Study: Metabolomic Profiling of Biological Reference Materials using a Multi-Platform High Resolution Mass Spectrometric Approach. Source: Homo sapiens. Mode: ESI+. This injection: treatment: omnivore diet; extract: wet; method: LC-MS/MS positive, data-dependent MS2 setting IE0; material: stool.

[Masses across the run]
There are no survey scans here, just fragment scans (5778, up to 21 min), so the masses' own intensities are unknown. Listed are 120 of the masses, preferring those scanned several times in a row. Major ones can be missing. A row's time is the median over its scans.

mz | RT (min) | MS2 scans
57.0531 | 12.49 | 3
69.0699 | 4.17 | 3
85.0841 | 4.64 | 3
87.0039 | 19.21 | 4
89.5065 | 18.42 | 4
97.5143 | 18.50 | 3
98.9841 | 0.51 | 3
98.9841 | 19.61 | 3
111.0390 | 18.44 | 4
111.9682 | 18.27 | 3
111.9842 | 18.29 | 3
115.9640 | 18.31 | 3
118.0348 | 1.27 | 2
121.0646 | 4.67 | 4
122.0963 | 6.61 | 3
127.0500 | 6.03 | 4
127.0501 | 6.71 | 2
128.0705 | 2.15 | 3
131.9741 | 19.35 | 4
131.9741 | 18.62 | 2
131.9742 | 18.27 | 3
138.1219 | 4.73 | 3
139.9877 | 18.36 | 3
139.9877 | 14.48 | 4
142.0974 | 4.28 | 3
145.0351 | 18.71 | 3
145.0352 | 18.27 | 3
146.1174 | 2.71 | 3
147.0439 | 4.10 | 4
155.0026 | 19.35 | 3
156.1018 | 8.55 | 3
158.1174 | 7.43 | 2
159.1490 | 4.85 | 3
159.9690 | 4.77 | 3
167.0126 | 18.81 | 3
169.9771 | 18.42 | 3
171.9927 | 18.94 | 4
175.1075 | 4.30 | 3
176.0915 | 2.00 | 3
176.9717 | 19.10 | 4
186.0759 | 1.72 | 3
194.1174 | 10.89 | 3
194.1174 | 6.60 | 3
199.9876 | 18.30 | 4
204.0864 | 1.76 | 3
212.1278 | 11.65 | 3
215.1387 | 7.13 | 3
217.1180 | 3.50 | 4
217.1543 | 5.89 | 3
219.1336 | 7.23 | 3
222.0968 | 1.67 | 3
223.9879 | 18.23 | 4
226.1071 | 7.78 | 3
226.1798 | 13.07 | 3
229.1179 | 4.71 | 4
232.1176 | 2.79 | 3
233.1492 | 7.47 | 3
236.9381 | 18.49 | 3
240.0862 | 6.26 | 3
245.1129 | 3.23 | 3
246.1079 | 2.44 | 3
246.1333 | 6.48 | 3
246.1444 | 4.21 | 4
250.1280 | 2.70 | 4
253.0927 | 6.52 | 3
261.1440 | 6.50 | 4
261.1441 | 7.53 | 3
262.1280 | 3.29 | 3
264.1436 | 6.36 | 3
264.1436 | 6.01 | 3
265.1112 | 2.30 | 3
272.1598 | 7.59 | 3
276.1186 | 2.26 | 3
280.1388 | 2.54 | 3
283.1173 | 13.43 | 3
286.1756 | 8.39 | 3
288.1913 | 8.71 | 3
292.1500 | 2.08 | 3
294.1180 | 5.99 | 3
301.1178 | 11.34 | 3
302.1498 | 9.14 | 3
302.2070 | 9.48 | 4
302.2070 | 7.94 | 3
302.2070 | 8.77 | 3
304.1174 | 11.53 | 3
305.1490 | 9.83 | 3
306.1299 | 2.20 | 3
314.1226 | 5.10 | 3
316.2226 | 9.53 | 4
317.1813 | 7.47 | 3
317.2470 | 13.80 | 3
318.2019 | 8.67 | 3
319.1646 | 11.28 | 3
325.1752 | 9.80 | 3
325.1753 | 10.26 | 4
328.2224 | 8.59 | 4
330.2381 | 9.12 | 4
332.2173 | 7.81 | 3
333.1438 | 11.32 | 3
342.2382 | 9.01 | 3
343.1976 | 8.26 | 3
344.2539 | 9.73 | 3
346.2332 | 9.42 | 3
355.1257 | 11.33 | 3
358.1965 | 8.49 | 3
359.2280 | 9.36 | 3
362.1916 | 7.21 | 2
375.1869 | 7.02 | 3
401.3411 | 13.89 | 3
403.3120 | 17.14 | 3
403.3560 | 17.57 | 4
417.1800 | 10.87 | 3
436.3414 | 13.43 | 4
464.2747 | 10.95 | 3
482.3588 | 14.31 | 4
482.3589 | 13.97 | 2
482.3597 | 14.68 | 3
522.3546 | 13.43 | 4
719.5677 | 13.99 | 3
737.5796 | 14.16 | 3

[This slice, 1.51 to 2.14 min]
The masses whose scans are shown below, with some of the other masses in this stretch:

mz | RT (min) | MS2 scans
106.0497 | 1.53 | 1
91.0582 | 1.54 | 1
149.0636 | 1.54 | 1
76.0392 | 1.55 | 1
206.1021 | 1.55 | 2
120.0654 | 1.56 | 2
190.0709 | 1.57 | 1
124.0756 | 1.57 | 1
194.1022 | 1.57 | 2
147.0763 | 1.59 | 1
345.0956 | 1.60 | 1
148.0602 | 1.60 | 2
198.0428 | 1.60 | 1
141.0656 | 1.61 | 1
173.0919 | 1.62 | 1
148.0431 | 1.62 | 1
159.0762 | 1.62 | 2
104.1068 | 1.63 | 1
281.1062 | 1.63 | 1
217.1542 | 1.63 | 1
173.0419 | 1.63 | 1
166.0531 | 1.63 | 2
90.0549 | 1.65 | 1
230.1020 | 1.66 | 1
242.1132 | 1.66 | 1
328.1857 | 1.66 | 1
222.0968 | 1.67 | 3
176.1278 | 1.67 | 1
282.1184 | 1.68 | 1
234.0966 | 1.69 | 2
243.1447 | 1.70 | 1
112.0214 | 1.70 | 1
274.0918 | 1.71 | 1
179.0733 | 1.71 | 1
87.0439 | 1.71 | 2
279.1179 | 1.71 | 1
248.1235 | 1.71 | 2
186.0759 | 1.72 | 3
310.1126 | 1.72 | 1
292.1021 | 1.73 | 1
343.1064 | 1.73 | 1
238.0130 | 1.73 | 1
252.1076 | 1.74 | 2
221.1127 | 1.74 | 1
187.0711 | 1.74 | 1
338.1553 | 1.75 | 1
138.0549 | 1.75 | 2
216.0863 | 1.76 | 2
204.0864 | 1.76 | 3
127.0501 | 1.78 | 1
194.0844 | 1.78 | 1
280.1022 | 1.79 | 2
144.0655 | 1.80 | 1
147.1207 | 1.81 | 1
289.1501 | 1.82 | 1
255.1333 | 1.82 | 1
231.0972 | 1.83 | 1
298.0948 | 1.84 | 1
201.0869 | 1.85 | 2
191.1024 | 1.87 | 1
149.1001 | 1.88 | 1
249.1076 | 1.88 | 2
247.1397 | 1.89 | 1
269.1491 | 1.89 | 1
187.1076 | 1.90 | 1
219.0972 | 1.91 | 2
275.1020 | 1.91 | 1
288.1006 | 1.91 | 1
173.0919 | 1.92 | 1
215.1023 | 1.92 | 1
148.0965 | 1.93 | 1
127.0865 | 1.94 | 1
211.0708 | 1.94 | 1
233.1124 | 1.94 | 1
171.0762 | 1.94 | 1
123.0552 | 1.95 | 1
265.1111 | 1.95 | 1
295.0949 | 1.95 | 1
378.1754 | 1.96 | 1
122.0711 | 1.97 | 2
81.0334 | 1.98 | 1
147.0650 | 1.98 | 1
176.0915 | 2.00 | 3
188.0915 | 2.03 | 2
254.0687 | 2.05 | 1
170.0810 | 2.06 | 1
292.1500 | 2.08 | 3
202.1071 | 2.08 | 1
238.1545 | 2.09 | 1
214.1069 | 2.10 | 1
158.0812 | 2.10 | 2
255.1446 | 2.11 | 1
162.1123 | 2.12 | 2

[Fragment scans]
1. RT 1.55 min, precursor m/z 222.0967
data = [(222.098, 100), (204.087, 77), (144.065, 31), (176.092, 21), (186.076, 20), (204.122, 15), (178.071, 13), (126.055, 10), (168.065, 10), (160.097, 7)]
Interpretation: C8H16NO6+; most likely C8H15NO6 as [M+H]+. No structure assigned.
Peak formulas, by exact mass: 222.098 = precursor | 204.087 = C8H14NO5+ (H2O lost) | 186.076 = C8H12NO4+ (2 H2O lost) | 178.071 = C6H12NO5+ (C2H4O lost) | 176.092 = C7H14NO4+ (CH2O2 lost) | 168.065 = C8H10NO3+ (3 H2O lost) | 160.097 = C7H14NO3+ (CH2O3 lost) | 144.065 = C6H10NO3+ (C2H6O3 lost) | 126.055 = C6H8NO2+

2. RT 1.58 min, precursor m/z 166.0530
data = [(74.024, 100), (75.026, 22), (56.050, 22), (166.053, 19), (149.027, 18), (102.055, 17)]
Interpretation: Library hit: Methionine sulfoxide; C5H11NO3S; [M+H]+; CS(=O)CCC(N)C(=O)O. (Organic acids and derivatives > Carboxylic acids and derivatives).
Peak formulas, by exact mass: 166.053 = precursor | 149.027 = C5H9O3S+ (NH3 lost) | 102.055 = C4H8NO2+ (piece *CCC(N)C(=O)O) | 74.024 = C2H4NO2+ (C3H8OS lost) | 56.050 = C3H6N+ (C2H6O3S lost)

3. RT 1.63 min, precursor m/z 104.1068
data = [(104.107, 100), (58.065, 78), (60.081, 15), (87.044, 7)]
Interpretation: Composition C5H14NO+; not identified further. Likely class: Organonitrogen compounds.
Peak formulas, by exact mass: 104.107 = precursor | 60.081 = C3H10N+ (C2H4O lost) | 58.065 = C3H8N+ (C2H6O lost)

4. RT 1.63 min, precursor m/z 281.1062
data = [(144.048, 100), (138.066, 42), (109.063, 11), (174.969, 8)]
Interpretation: Formula candidates: C12H17N4O2S+, score 0.89. If right, neutral C12H16N4O2S, [M+H]+. Assuming C12H17N4O2S+: assigned ions: 144.048 C6H10NOS+, 138.066 C6H8N3O+.

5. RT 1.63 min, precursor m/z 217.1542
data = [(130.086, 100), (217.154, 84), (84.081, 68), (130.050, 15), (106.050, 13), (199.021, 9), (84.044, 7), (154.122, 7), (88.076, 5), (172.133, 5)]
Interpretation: Composition C10H21N2O3+; not identified further. Likely class: Carboxylic acids and derivatives.
Peak formulas, by exact mass: 217.154 = precursor | 172.133 = C9H18NO2+ (CH3NO lost) | 154.122 = C9H16NO+ (CH5NO2 lost) | 130.086 = C6H12NO2+ (C4H9NO lost) | 130.050 = C5H8NO3+ (C5H13N lost) | 106.050 = C3H8NO3+ (C7H13N lost) | 88.076 = C4H10NO+ (C6H11NO2 lost) | 84.081 = C5H10N+ (C5H11NO3 lost) | 84.044 = C4H6NO+ (C6H15NO2 lost)

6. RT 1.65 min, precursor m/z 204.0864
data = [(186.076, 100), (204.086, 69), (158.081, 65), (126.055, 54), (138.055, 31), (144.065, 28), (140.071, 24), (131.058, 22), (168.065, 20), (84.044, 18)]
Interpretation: Composition C8H14NO5+; not identified further.
Peak formulas, by exact mass: 204.086 = precursor | 186.076 = C8H12NO4+ (H2O lost) | 168.065 = C8H10NO3+ (2 H2O lost) | 158.081 = C7H12NO3+ (CH2O2 lost) | 144.065 = C6H10NO3+ (C2H4O2 lost) | 140.071 = C7H10NO2+ (CH2O2 + H2O lost) | 138.055 = C7H8NO2+ | 126.055 = C6H8NO2+ (C2H6O3 lost) | 84.044 = C4H6NO+ (C4H8O4 lost)

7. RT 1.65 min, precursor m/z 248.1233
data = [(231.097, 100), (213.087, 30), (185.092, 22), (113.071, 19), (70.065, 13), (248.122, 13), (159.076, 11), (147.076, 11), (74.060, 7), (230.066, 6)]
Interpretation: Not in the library, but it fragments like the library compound (CC(NC(CCCNC(N)=O)C(=O)O)C(O)O) offset by -2.0157 = -H2. (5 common, 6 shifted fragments) So [M+H]+ of C9H17N3O5. The formula is firmer than the structure.
Peak formulas, by exact mass: 248.122 = precursor | 231.097 = C9H15N2O5+ (NH3 lost) | 213.087 = C9H13N2O4+ (H2O + NH3 lost) | 185.092 = C8H13N2O3+ (CH5NO2 lost) | 159.076 = C6H11N2O3+ (C3H7NO2 lost) | 113.071 = C5H9N2O+ (C4H9NO4 lost) | 74.060 = C3H8NO+ (C6H10N2O4 lost) | 70.065 = C4H8N+ (C5H10N2O5 lost)

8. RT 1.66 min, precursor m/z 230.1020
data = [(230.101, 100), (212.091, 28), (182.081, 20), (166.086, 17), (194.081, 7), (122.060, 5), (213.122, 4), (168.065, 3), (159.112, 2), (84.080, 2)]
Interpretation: C10H16NO5+; most likely C10H15NO5 as [M+H]+. No structure assigned.
Chance of each structure for C10H15NO5 [M+H]+: 0.10 CC1OC(=O)C2(CO)N(C)C(=O)C(C)C12O | 0.09 Cc1ncc(CO)c(C(O)C(O)CO)c1O | 0.81 not listed
Peak formulas, by exact mass: 230.101 = precursor | 212.091 = C10H14NO4+ (H2O lost) | 194.081 = C10H12NO3+ (2 H2O lost) | 182.081 = C9H12NO3+ (CH4O2 lost) | 168.065 = C8H10NO3+ (C2H6O2 lost) | 166.086 = C9H12NO2+ (CH2O2 + H2O lost) | 122.060 = C7H8NO+ (C3H8O4 lost) | 84.080 = C5H10N+ (C5H6O5 lost)

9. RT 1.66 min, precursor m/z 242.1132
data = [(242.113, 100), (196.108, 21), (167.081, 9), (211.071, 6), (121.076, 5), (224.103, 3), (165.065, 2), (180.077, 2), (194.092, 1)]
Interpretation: C10H16N3O4+; most likely C10H15N3O4 as [M+H]+. No structure assigned.
Peak formulas, by exact mass: 242.113 = precursor | 224.103 = C10H14N3O3+ (H2O lost) | 211.071 = C9H11N2O4+ (CH5N lost) | 196.108 = C9H14N3O2+ (CH2O2 lost) | 194.092 = C9H12N3O2+ (CH4O2 lost) | 180.077 = C8H10N3O2+ (C2H6O2 lost) | 167.081 = C8H11N2O2+ (C2H5NO2 lost) | 165.065 = C8H9N2O2+ (C2H7NO2 lost) | 121.076 = C7H9N2+ (C3H7NO4 lost)

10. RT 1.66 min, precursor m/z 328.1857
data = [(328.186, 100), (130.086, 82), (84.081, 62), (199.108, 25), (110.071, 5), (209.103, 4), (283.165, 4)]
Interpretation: Tentative composition C15H26N3O5+.
Peak formulas, by exact mass: 328.186 = precursor | 283.165 = C14H23N2O4+ (CH3NO lost) | 199.108 = C9H15N2O3+ (C6H11NO2 lost) | 130.086 = C6H12NO2+ (C9H14N2O3 lost) | 110.071 = C5H8N3+ | 84.081 = C5H10N+

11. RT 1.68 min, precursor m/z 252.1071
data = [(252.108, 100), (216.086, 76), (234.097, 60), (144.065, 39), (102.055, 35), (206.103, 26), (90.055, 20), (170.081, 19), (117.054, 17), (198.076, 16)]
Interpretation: C9H18NO7+; most likely C9H17NO7 as [M+H]+. No structure assigned. Likely class: Carboxylic acids and derivatives.
Chance of each structure for C9H17NO7 [M+H]+: 0.05 CC(O)C(O)C(O)C(=O)NC(C)(CO)C(=O)O | 0.05 CC(O)C(NC(C=O)C(O)C(O)CO)C(=O)O (in silico) | 0.90 not listed
Peak formulas, by exact mass: 252.108 = precursor | 234.097 = C9H16NO6+ (H2O lost) | 216.086 = C9H14NO5+ (2 H2O lost) | 206.103 = C8H16NO5+ (CH2O2 lost) | 198.076 = C9H12NO4+ (3 H2O lost) | 170.081 = C8H12NO3+ | 144.065 = C6H10NO3+ (C3H8O4 lost) | 117.054 = C5H9O3+ (C4H9NO4 lost) | 102.055 = C4H8NO2+ (C5H10O5 lost) | 90.055 = C3H8NO2+ (C6H10O5 lost)

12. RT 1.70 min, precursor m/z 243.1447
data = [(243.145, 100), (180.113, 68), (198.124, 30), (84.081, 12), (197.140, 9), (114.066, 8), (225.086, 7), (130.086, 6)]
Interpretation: C10H19N4O3+; most likely C10H18N4O3 as [M+H]+. No structure assigned.
Chance of each structure for C10H18N4O3 [M+H]+: 0.11 CC1NC(=NCCCCC(N)C(=O)O)NC1=O (in silico) | 0.03 CC1N=C(N)N(CCCCC(N)C(=O)O)C1=O (in silico) | 0.86 not listed
Peak formulas, by exact mass: 243.145 = precursor | 198.124 = C9H16N3O2+ (CH3NO lost) | 197.140 = C9H17N4O+ (CH2O2 lost) | 180.113 = C9H14N3O+ (CH5NO2 lost) | 130.086 = C6H12NO2+ (C4H7N3O lost) | 114.066 = C4H8N3O+ (C6H11NO2 lost) | 84.081 = C5H10N+ (C5H9N3O3 lost)

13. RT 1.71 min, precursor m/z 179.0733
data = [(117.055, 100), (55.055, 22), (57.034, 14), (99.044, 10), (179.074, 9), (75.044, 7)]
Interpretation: [M+H]+ of C7H14O3S; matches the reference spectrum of C[S+](C)CCC(O)CC(=O)[O-].
Peak formulas, by exact mass: 179.074 = precursor | 117.055 = C5H9O3+ (C2H6S lost) | 99.044 = C5H7O2+ | 75.044 = C3H7O2+ (C4H8OS lost) | 57.034 = C3H5O+ (C4H10O2S lost) | 55.055 = C4H7+ (C3H8O3S lost)

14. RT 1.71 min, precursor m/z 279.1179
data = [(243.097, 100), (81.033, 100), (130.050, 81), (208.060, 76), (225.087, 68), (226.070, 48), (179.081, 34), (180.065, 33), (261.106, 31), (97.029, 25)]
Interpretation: C10H19N2O7+; most likely C10H18N2O7 as [M+H]+. No structure assigned. Likely class: Carboxylic acids and derivatives.
Peak formulas, by exact mass: 243.097 = C10H15N2O5+ (2 H2O lost) | 225.087 = C10H13N2O4+ (3 H2O lost) | 208.060 = C10H10NO4+ | 180.065 = C9H10NO3+ | 179.081 = C9H11N2O2+ | 130.050 = C5H8NO3+ (C5H11NO4 lost) | 97.029 = C5H5O2+ (C5H14N2O5 lost) | 81.033 = C5H5O+ (C5H14N2O6 lost)

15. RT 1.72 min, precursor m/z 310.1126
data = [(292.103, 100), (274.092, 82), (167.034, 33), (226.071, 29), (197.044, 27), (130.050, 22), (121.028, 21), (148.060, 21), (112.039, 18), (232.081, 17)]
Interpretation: [M+H]+ of C11H19NO9; best candidate, uncertain: N-acetylneuraminate, CC(=O)NC1C(O)CC(O)(C(=O)O)OC1C(O)C(O)CO. Likely class: Organooxygen compounds.
Chance of each structure for C11H19NO9 [M+H]+: 0.62 N-acetylneuraminate, CC(=O)NC1C(O)CC(O)(C(=O)O)OC1C(O)C(O)CO | 0.08 Aceneuramic acid, CC(=O)NC(C(O)CC(=O)C(=O)O)C(O)C(O)C(O)CO | 0.04 CC(=O)NC(C(O)C(O)CO)C1OC(O)(C(=O)O)CC1O | 0.03 CC(=O)NC1C(O)CC2(OC1C(O)C(O)CO)OC2(O)O | 0.23 not listed
Peak formulas, by exact mass: 292.103 = C11H18NO8+ (H2O lost) | 274.092 = C11H16NO7+ (2 H2O lost) | 232.081 = C9H14NO6+ (C2H6O3 lost) | 226.071 = C10H12NO5+ | 197.044 = C9H9O5+ | 167.034 = C8H7O4+ | 148.060 = C5H10NO4+ (C6H10O5 lost) | 130.050 = C5H8NO3+ (C6H12O6 lost) | 121.028 = C7H5O2+ | 112.039 = C5H6NO2+ (C6H14O7 lost)

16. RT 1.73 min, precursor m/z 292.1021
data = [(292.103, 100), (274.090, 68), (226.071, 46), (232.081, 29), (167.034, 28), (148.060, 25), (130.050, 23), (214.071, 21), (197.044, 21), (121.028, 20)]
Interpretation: Appears at about the same time as scan 15, and the two masses fit one molecule, C11H19NO9, as [M+H]+ there and [M+H-H2O]+ here. So this ion is probably C11H18NO8+.
Chance of each structure: 0.08 N-acetylneuraminate, CC(=O)NC1C(O)CC(O)(C(=O)O)OC1C(O)C(O)CO as [M+H-H2O]+ | 0.06 N-acetyl-2,7-anhydro-alpha-neuraminic acid, CC(=O)NC1C(O)CC2(C(=O)O)OC(C(O)CO)C1O2 as [M+H]+ | 0.86 not listed
Peak formulas, by exact mass: 292.103 = precursor | 232.081 = C9H14NO6+ (C2H4O2 lost) | 226.071 = C10H12NO5+ | 214.071 = C9H12NO5+ (C2H6O3 lost) | 197.044 = C9H9O5+ | 167.034 = C8H7O4+ | 148.060 = C5H10NO4+ (C6H8O4 lost) | 130.050 = C5H8NO3+ (C6H10O5 lost) | 121.028 = C7H5O2+

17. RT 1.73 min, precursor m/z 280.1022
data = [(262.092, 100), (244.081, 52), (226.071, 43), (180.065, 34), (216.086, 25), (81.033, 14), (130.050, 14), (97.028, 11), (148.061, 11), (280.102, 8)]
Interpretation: C10H18NO8+; most likely C10H17NO8 as [M+H]+. No structure assigned. Likely class: Carboxylic acids and derivatives.
Chance of each structure for C10H17NO8 [M+H]+: 0.07 O=C(O)CCC(NCC1(O)OCC(O)C1O)C(=O)O (in silico) | 0.04 O=C(O)CCC(NCC(=O)C(O)C(O)CO)C(=O)O (in silico) | 0.04 NC(CCC(=O)O)C(=O)OCC1OC(O)C(O)C1O | 0.85 not listed
Peak formulas, by exact mass: 280.102 = precursor | 262.092 = C10H16NO7+ (H2O lost) | 244.081 = C10H14NO6+ (2 H2O lost) | 226.071 = C10H12NO5+ (3 H2O lost) | 216.086 = C9H14NO5+ (CH2O2 + H2O lost) | 180.065 = C9H10NO3+ | 148.061 = C5H10NO4+ (C5H8O4 lost) | 130.050 = C5H8NO3+ (C5H10O5 lost) | 97.028 = C5H5O2+ (C5H13NO6 lost) | 81.033 = C5H5O+ (C5H13NO7 lost)

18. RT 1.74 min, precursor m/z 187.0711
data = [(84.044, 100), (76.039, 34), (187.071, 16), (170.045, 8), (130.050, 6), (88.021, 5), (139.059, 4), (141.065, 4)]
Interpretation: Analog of Glutamylglycine (NC(CCC(=O)NCC(=O)O)C(=O)O); mass difference -18.0106, -H2O. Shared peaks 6, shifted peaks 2. That gives C7H11N2O4+. Treat the relationship as a lead only.
Peak formulas, by exact mass: 187.071 = precursor | 170.045 = C7H8NO4+ (NH3 lost) | 141.065 = C6H9N2O2+ (CH2O2 lost) | 130.050 = C5H8NO3+ (C2H3NO lost) | 84.044 = C4H6NO+ (C3H5NO3 lost) | 76.039 = C2H6NO2+ (C5H5NO2 lost)

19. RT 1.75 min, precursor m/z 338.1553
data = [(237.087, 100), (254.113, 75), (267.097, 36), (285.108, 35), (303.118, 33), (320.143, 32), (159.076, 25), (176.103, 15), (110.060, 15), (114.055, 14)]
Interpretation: C12H24N3O8+; most likely C12H23N3O8 as [M+H]+. No structure assigned. Likely class: Carboxylic acids and derivatives.
Chance of each structure for C12H23N3O8 [M+H]+: 0.12 NC(=O)NCCCC(NCC(=O)C(O)C(O)C(O)CO)C(=O)O (in silico) | 0.03 NC(=O)NCCCC(NCC1(O)OC(CO)C(O)C1O)C(=O)O (in silico) | 0.85 not listed
Peak formulas, by exact mass: 303.118 = C12H19N2O7+ (H2O + NH3 lost) | 285.108 = C12H17N2O6+ (2 H2O + NH3 lost) | 267.097 = C12H15N2O5+ | 254.113 = C11H16N3O4+ | 237.087 = C11H13N2O4+ | 176.103 = C6H14N3O3+ (C6H10O5 lost) | 159.076 = C6H11N2O3+ (C6H13NO5 lost) | 114.055 = C5H8NO2+ | 110.060 = C6H8NO+

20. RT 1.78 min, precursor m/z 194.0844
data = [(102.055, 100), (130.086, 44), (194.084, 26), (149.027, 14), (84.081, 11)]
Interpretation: C7H16NO3S+; most likely C7H15NO3S as [M+H]+. No structure assigned. Likely class: Carboxylic acids and derivatives.
Chance of each structure for C7H15NO3S [M+H]+: 0.19 CCNC(CCS(C)=O)C(=O)O (in silico) | 0.81 not listed
Peak formulas, by exact mass: 194.084 = precursor | 149.027 = C5H9O3S+ (C2H7N lost) | 130.086 = C6H12NO2+ (CH4OS lost) | 102.055 = C4H8NO2+ (C3H8OS lost) | 84.081 = C5H10N+ (C2H6O3S lost)

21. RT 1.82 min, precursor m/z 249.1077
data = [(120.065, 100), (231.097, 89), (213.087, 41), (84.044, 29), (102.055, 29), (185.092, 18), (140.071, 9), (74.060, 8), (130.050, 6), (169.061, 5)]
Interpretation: [M+H]+, C9H16N2O6, CC(O)C(N=C(O)C(N)CCC(=O)O)C(=O)O, Glu-Thr [level 2].
Peak formulas, by exact mass: 231.097 = C9H15N2O5+ (H2O lost) | 213.087 = C9H13N2O4+ (2 H2O lost) | 185.092 = C8H13N2O3+ (CH2O2 + H2O lost) | 169.061 = C7H9N2O3+ | 140.071 = C7H10NO2+ (C2H7NO4 lost) | 130.050 = C5H8NO3+ (C4H9NO3 lost) | 120.065 = C4H10NO3+ (C5H7NO3 lost) | 102.055 = C4H8NO2+ (piece *C(N)CCC(=O)O) | 84.044 = C4H6NO+ (C5H11NO5 lost) | 74.060 = C3H8NO+ (C6H9NO5 lost)

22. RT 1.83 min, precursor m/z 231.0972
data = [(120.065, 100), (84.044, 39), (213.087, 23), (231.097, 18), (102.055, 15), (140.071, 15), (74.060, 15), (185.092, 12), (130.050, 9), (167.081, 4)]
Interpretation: Appears at about the same time as scan 21, and together they fit one molecule, C9H16N2O6, as [M+H]+ there and [M+H-H2O]+ here. So this ion is probably C9H15N2O5+.
Peak formulas, by exact mass: 231.097 = precursor | 213.087 = C9H13N2O4+ (H2O lost) | 185.092 = C8H13N2O3+ (CH2O2 lost) | 167.081 = C8H11N2O2+ (CH2O2 + H2O lost) | 140.071 = C7H10NO2+ (C2H5NO3 lost) | 130.050 = C5H8NO3+ (C4H7NO2 lost) | 120.065 = C4H10NO3+ (C5H5NO2 lost) | 102.055 = C4H8NO2+ (C5H7NO3 lost) | 84.044 = C4H6NO+ (C5H9NO4 lost) | 74.060 = C3H8NO+ (C6H7NO4 lost)

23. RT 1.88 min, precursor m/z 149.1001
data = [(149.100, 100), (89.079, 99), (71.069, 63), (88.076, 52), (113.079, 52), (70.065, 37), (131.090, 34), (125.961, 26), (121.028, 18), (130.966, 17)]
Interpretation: Tentative composition C6H14NO3+. The selected precursor is its M+1 isotope peak.

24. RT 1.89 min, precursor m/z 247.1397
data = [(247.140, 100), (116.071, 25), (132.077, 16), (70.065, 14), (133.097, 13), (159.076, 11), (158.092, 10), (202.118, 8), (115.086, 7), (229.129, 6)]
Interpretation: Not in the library, but it fragments like Targinine (CNC(=N)NCCCC(N)C(=O)O) offset by +58.0055 = +C2H2O2. (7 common, 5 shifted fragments) That gives C9H18N4O4 ([M+H]+). The scaffold is a hypothesis.
Peak formulas, by exact mass: 247.140 = precursor | 229.129 = C9H17N4O3+ (H2O lost) | 202.118 = C8H16N3O3+ (CH3NO lost) | 158.092 = C6H12N3O2+ (C3H7NO2 lost) | 133.097 = C5H13N2O2+ (C4H6N2O2 lost) | 132.077 = C4H10N3O2+ (C5H9NO2 lost) | 116.071 = C5H10NO2+ (C4H9N3O2 lost) | 115.086 = C5H11N2O+ (C4H8N2O3 lost) | 70.065 = C4H8N+ (C5H11N3O4 lost)

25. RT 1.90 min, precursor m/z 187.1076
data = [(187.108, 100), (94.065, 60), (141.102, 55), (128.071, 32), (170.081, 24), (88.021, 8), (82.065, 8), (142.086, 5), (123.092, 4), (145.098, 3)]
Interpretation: Composition C8H15N2O3+; not identified further.
Peak formulas, by exact mass: 187.108 = precursor | 170.081 = C8H12NO3+ (NH3 lost) | 145.098 = C6H13N2O2+ (C2H2O lost) | 142.086 = C7H12NO2+ (CH3NO lost) | 141.102 = C7H13N2O+ (CH2O2 lost) | 128.071 = C6H10NO2+ (C2H5NO lost) | 123.092 = C7H11N2+ (CH2O2 + H2O lost) | 94.065 = C6H8N+ (C2H7NO3 lost) | 82.065 = C5H8N+ (C3H7NO3 lost)

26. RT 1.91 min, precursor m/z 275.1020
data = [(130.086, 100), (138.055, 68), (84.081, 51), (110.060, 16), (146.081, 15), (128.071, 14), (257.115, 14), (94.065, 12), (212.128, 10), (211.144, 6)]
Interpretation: Tentative composition C14H15N2O4+. A better scan would help confirm this.
Peak formulas, by exact mass: 138.055 = C7H8NO2+ (C7H7NO2 lost) | 128.071 = C6H10NO2+ (C8H5NO2 lost) | 110.060 = C6H8NO+ (C8H7NO3 lost) | 94.065 = C6H8N+ (C8H7NO4 lost) | 84.081 = C5H10N+ (C9H5NO4 lost)

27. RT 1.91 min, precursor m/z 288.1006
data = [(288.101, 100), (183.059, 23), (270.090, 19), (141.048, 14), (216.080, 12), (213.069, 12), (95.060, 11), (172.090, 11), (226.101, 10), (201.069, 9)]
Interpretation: Best formula C11H17N3O4S as [M+H]+; not identified further.
Peak formulas, by exact mass: 288.101 = precursor | 270.090 = C11H16N3O3S+ (H2O lost) | 226.101 = C10H16N3OS+ (CH2O3 lost) | 216.080 = C8H14N3O2S+ (C3H4O2 lost) | 213.069 = C9H13N2O2S+ (C2H5NO2 lost) | 201.069 = C8H13N2O2S+ (C3H5NO2 lost) | 183.059 = C8H11N2OS+ (C3H7NO3 lost) | 172.090 = C7H14N3S+ (C4H4O4 lost) | 141.048 = C6H9N2S+ (C5H9NO4 lost) | 95.060 = C5H7N2+ (C6H11NO4S lost)

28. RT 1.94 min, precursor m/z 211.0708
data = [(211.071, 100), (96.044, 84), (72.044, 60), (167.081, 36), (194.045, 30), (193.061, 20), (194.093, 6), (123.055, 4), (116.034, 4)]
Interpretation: Composition C9H11N2O4+; not identified further.
Peak formulas, by exact mass: 211.071 = precursor | 194.045 = C9H8NO4+ (NH3 lost) | 193.061 = C9H9N2O3+ (H2O lost) | 167.081 = C8H11N2O2+ (CO2 lost) | 123.055 = C6H7N2O+ (C3H4O3 lost) | 116.034 = C4H6NO3+ (C5H5NO lost) | 96.044 = C5H6NO+ (C4H5NO3 lost) | 72.044 = C3H6NO+ (C6H5NO3 lost)

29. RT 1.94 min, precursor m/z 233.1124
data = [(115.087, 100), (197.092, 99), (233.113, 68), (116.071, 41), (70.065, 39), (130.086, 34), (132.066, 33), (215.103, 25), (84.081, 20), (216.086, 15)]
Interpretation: [M+H]+ of C9H16N2O5; best candidate, uncertain: N2-Succinyl-ornithine, NCCCC(NC(=O)CCC(=O)O)C(=O)O. Likely class: Carboxylic acids and derivatives.
Chance of each structure for C9H16N2O5 [M+H]+: 0.63 N2-Succinyl-ornithine, NCCCC(NC(=O)CCC(=O)O)C(=O)O | 0.37 not listed
Peak formulas, by exact mass: 233.113 = precursor | 216.086 = C9H14NO5+ (NH3 lost) | 215.103 = C9H15N2O4+ (H2O lost) | 197.092 = C9H13N2O3+ (2 H2O lost) | 132.066 = C5H10NO3+ (C4H7NO2 lost) | 130.086 = C6H12NO2+ (C3H5NO3 lost) | 116.071 = C5H10NO2+ (C4H7NO3 lost) | 115.087 = C5H11N2O+ (C4H6O4 lost) | 84.081 = C5H10N+ (C4H7NO5 lost) | 70.065 = C4H8N+ (C5H9NO5 lost)

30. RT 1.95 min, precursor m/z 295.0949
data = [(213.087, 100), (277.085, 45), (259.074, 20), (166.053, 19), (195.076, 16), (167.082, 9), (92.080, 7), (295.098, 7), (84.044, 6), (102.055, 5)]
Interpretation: [M+H]+ of C10H18N2O6S; a weak lead is C[S+]([O-])CCC(NC(=O)C(N)CCC(=O)O)C(=O)O or something close to it. Likely class: Carboxylic acids and derivatives.
Chance of each structure for C10H18N2O6S [M+H]+: 0.39 C[S+]([O-])CCC(NC(=O)C(N)CCC(=O)O)C(=O)O | 0.61 not listed
Peak formulas, by exact mass: 295.098 = precursor | 277.085 = C10H17N2O5S+ (H2O lost) | 259.074 = C10H15N2O4S+ (2 H2O lost) | 213.087 = C9H13N2O4+ | 195.076 = C9H11N2O3+ | 167.082 = C8H11N2O2+ | 166.053 = C5H12NO3S+ (C5H7NO3 lost) | 102.055 = C4H8NO2+ (C6H11NO4S lost) | 84.044 = C4H6NO+

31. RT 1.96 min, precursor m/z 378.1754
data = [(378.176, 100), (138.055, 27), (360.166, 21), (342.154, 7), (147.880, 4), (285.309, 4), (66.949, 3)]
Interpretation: Losses from the precursor: H2O to 360.166, 2 H2O to 342.154. By mass alone: 138.055 C7H8NO2+.

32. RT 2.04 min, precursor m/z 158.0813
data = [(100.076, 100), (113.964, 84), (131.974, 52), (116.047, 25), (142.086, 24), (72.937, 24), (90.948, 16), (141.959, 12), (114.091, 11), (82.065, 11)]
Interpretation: C7H12NO3+; most likely C7H11NO3 as [M+H]+. No structure assigned. Much of the strong signal is not assigned to this ion.

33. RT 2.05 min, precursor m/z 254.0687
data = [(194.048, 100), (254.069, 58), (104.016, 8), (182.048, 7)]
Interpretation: Losses from the precursor: C2H4O2 to 194.048. Formula candidates: C8H16NO6S+, score 0.67; C11H13ClN3O2+, score 0.33. If right, neutral C8H15NO6S, [M+H]+. Assuming C8H16NO6S+: peaks explained: 194.048 C6H12NO4S+, 182.048 C5H12NO4S+, 104.016 C3H6NOS+.

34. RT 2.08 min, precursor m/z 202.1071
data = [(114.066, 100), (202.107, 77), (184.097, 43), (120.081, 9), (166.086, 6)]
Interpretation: C9H16NO4+; most likely C9H15NO4 as [M+H]+. No structure assigned.

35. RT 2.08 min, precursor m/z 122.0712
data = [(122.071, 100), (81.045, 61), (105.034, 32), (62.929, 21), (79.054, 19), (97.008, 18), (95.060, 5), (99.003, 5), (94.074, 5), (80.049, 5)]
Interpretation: Composition C6H8N3+; not identified further.

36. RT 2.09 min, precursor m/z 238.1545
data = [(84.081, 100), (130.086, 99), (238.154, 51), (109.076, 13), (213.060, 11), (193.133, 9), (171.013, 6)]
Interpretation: [M+H]+ of C12H19N3O2; best candidate, uncertain: 2-amino-6-(pyridin-2-ylmethylamino)hexanoic acid, NC(CCCCNCc1ccccn1)C(=O)O. Likely class: Carboxylic acids and derivatives.
Chance of each structure for C12H19N3O2 [M+H]+: 0.68 2-amino-6-(pyridin-2-ylmethylamino)hexanoic acid, NC(CCCCNCc1ccccn1)C(=O)O | 0.32 not listed
Peak formulas, by exact mass: 238.154 = precursor | 193.133 = C11H17N2O+ (CH3NO lost) | 130.086 = C6H12NO2+ (C6H8N2 lost) | 109.076 = C6H9N2+ (C6H11NO2 lost) | 84.081 = C5H10N+ (C7H10N2O2 lost)

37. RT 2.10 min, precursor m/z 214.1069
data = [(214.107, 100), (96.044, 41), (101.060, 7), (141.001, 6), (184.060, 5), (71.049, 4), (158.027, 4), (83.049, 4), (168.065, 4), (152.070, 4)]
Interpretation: C10H16NO4+; most likely C10H15NO4 as [M+H]+. No structure assigned.
Peak formulas, by exact mass: 214.107 = precursor | 184.060 = C8H10NO4+ (C2H6 lost) | 168.065 = C8H10NO3+ (C2H6O lost) | 152.070 = C8H10NO2+ (C2H6O2 lost) | 101.060 = C5H9O2+ (C5H7NO2 lost) | 96.044 = C5H6NO+ (C5H10O3 lost) | 83.049 = C5H7O+ (C5H9NO3 lost) | 71.049 = C4H7O+ (C6H9NO3 lost)

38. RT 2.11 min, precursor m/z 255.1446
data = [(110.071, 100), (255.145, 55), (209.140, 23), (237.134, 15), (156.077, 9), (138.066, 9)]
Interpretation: Formula C11H18N4O3, ion [M+H]+. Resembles histidyl-dl-valine (CC(C)C(NC(=O)C(N)Cc1cnc[nH]1)C(=O)O) but not peak for peak; possibly an isomer.
Peak formulas, by exact mass: 255.145 = precursor | 237.134 = C11H17N4O2+ (H2O lost) | 209.140 = C10H17N4O+ (CH2O2 lost) | 156.077 = C6H10N3O2+ (C5H9NO lost) | 138.066 = C6H8N3O+ (C5H11NO2 lost) | 110.071 = C5H8N3+ (C6H11NO3 lost)

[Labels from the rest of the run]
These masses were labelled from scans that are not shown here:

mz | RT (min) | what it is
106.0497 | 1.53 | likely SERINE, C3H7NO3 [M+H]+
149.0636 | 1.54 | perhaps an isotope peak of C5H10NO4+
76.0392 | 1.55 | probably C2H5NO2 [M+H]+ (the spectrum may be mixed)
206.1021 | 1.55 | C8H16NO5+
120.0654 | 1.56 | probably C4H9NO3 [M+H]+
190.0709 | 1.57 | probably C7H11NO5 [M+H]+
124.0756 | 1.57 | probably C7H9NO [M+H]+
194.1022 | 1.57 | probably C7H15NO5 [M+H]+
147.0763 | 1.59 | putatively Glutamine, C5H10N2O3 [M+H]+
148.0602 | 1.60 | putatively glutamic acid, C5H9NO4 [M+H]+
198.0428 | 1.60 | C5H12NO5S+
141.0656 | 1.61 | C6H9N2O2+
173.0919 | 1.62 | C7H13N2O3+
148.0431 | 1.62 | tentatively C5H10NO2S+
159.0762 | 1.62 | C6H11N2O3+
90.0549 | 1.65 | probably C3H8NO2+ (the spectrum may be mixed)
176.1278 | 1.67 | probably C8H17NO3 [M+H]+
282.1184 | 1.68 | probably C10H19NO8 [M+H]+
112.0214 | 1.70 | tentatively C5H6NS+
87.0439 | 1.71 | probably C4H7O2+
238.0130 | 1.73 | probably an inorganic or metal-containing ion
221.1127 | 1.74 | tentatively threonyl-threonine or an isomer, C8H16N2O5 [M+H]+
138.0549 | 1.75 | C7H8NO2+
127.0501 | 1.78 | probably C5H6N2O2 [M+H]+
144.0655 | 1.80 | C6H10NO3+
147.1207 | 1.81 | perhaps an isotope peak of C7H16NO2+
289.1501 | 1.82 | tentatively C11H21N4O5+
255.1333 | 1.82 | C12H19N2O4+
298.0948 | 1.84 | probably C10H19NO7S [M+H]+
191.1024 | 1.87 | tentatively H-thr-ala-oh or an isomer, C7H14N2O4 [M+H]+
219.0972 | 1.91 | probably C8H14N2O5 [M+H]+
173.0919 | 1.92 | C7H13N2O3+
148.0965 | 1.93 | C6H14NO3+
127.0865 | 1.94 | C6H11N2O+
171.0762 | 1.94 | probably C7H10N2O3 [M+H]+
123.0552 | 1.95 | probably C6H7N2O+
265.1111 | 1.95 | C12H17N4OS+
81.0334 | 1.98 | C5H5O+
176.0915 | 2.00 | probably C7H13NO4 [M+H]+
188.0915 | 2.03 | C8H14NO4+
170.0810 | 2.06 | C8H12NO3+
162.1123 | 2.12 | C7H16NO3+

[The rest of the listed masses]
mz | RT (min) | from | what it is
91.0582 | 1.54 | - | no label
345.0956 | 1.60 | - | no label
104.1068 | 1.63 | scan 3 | C5H14NO+
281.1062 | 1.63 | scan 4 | no label
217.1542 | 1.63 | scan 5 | C10H21N2O3+
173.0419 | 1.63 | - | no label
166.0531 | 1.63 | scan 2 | putatively Methionine sulfoxide, C5H11NO3S [M+H]+
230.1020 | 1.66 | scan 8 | probably C10H15NO5 [M+H]+
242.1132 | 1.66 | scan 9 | probably C10H15N3O4 [M+H]+
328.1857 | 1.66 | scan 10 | tentatively C15H26N3O5+
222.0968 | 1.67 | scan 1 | probably C8H15NO6 [M+H]+
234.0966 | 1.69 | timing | probably [M+H-H2O]+ of the molecule that gives 252.1076 (C9H17NO7)
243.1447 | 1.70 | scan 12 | probably C10H18N4O3 [M+H]+
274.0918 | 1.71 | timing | probably [M+H-2H2O]+ of the molecule that gives 310.1126 (tentatively N-acetylneuraminate)
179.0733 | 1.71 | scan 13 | putatively C[S+](C)CCC(O)CC(=O)[O-], C7H14O3S [M+H]+
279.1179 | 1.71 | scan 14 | probably C10H18N2O7 [M+H]+
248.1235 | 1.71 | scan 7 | probably C9H17N3O5 [M+H]+
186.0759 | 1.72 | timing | probably [M+H-2H2O]+ of the molecule that gives 222.0968 (C8H15NO6)
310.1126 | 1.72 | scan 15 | tentatively N-acetylneuraminate, C11H19NO9 [M+H]+
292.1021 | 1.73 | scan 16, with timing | probably [M+H-H2O]+ of the molecule that gives 310.1126 (tentatively N-acetylneuraminate)
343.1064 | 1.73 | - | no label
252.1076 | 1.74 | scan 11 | probably C9H17NO7 [M+H]+
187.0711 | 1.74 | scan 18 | C7H11N2O4+
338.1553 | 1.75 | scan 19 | probably C12H23N3O8 [M+H]+
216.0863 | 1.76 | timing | probably [M+H-2H2O]+ of the molecule that gives 252.1076 (C9H17NO7)
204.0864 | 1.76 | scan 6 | C8H14NO5+
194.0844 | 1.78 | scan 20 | probably C7H15NO3S [M+H]+
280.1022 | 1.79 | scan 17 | probably C10H17NO8 [M+H]+
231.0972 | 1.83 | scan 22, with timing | probably [M+H-H2O]+ of the molecule that gives 249.1076 (putatively Glu-Thr)
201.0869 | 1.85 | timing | probably [M+H-H2O]+ of the molecule that gives 219.0972 (C8H14N2O5)
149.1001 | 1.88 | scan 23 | perhaps an isotope peak of C6H14NO3+
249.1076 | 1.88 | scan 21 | putatively Glu-Thr, C9H16N2O6 [M+H]+
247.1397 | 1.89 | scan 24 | probably C9H18N4O4 [M+H]+
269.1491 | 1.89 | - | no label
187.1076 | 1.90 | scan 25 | C8H15N2O3+
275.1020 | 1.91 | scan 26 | tentatively C14H15N2O4+
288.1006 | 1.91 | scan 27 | probably C11H17N3O4S [M+H]+
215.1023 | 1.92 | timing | probably [M+H-H2O]+ of the molecule that gives 233.1124 (tentatively N2-Succinyl-ornithine)
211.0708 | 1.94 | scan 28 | C9H11N2O4+
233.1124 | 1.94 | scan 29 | tentatively N2-Succinyl-ornithine, C9H16N2O5 [M+H]+
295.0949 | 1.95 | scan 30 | tentatively C[S+]([O-])CCC(NC(=O)C(N)CCC(=O)O)C(=O)O or an isomer, C10H18N2O6S [M+H]+
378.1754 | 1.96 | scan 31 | no label
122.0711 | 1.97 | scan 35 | probably C6H8N3+
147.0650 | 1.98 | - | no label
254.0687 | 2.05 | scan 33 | no label
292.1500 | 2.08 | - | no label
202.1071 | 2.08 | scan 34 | probably C9H15NO4 [M+H]+
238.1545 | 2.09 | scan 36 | tentatively 2-amino-6-(pyridin-2-ylmethylamino)hexanoic acid, C12H19N3O2 [M+H]+
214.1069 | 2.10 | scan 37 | probably C10H15NO4 [M+H]+
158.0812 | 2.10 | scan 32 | probably C7H11NO3 [M+H]+ (the spectrum may be mixed)
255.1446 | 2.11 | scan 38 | tentatively histidyl-dl-valine or an isomer, C11H18N4O3 [M+H]+

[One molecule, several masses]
- At 1.67 min, 2 masses probably come from one molecule, C8H15NO6: 222.0968 [M+H]+ and 186.0759 [M+H-2H2O]+.
- At 1.72 min, 3 masses probably come from one molecule, tentatively N-acetylneuraminate (C11H19NO9): 310.1126 [M+H]+, 292.1021 [M+H-H2O]+ and 274.0918 [M+H-2H2O]+.
- At 1.74 min, 3 masses probably come from one molecule, C9H17NO7: 252.1076 [M+H]+, 234.0966 [M+H-H2O]+ and 216.0863 [M+H-2H2O]+.
- At 1.88 min, 2 masses probably come from one molecule, putatively Glu-Thr (C9H16N2O6): 249.1076 [M+H]+ and 231.0972 [M+H-H2O]+.
- At 1.91 min, 2 masses probably come from one molecule, C8H14N2O5: 219.0972 [M+H]+ and 201.0869 [M+H-H2O]+.
- At 1.94 min, 2 masses probably come from one molecule, tentatively N2-Succinyl-ornithine (C9H16N2O5): 233.1124 [M+H]+ and 215.1023 [M+H-H2O]+.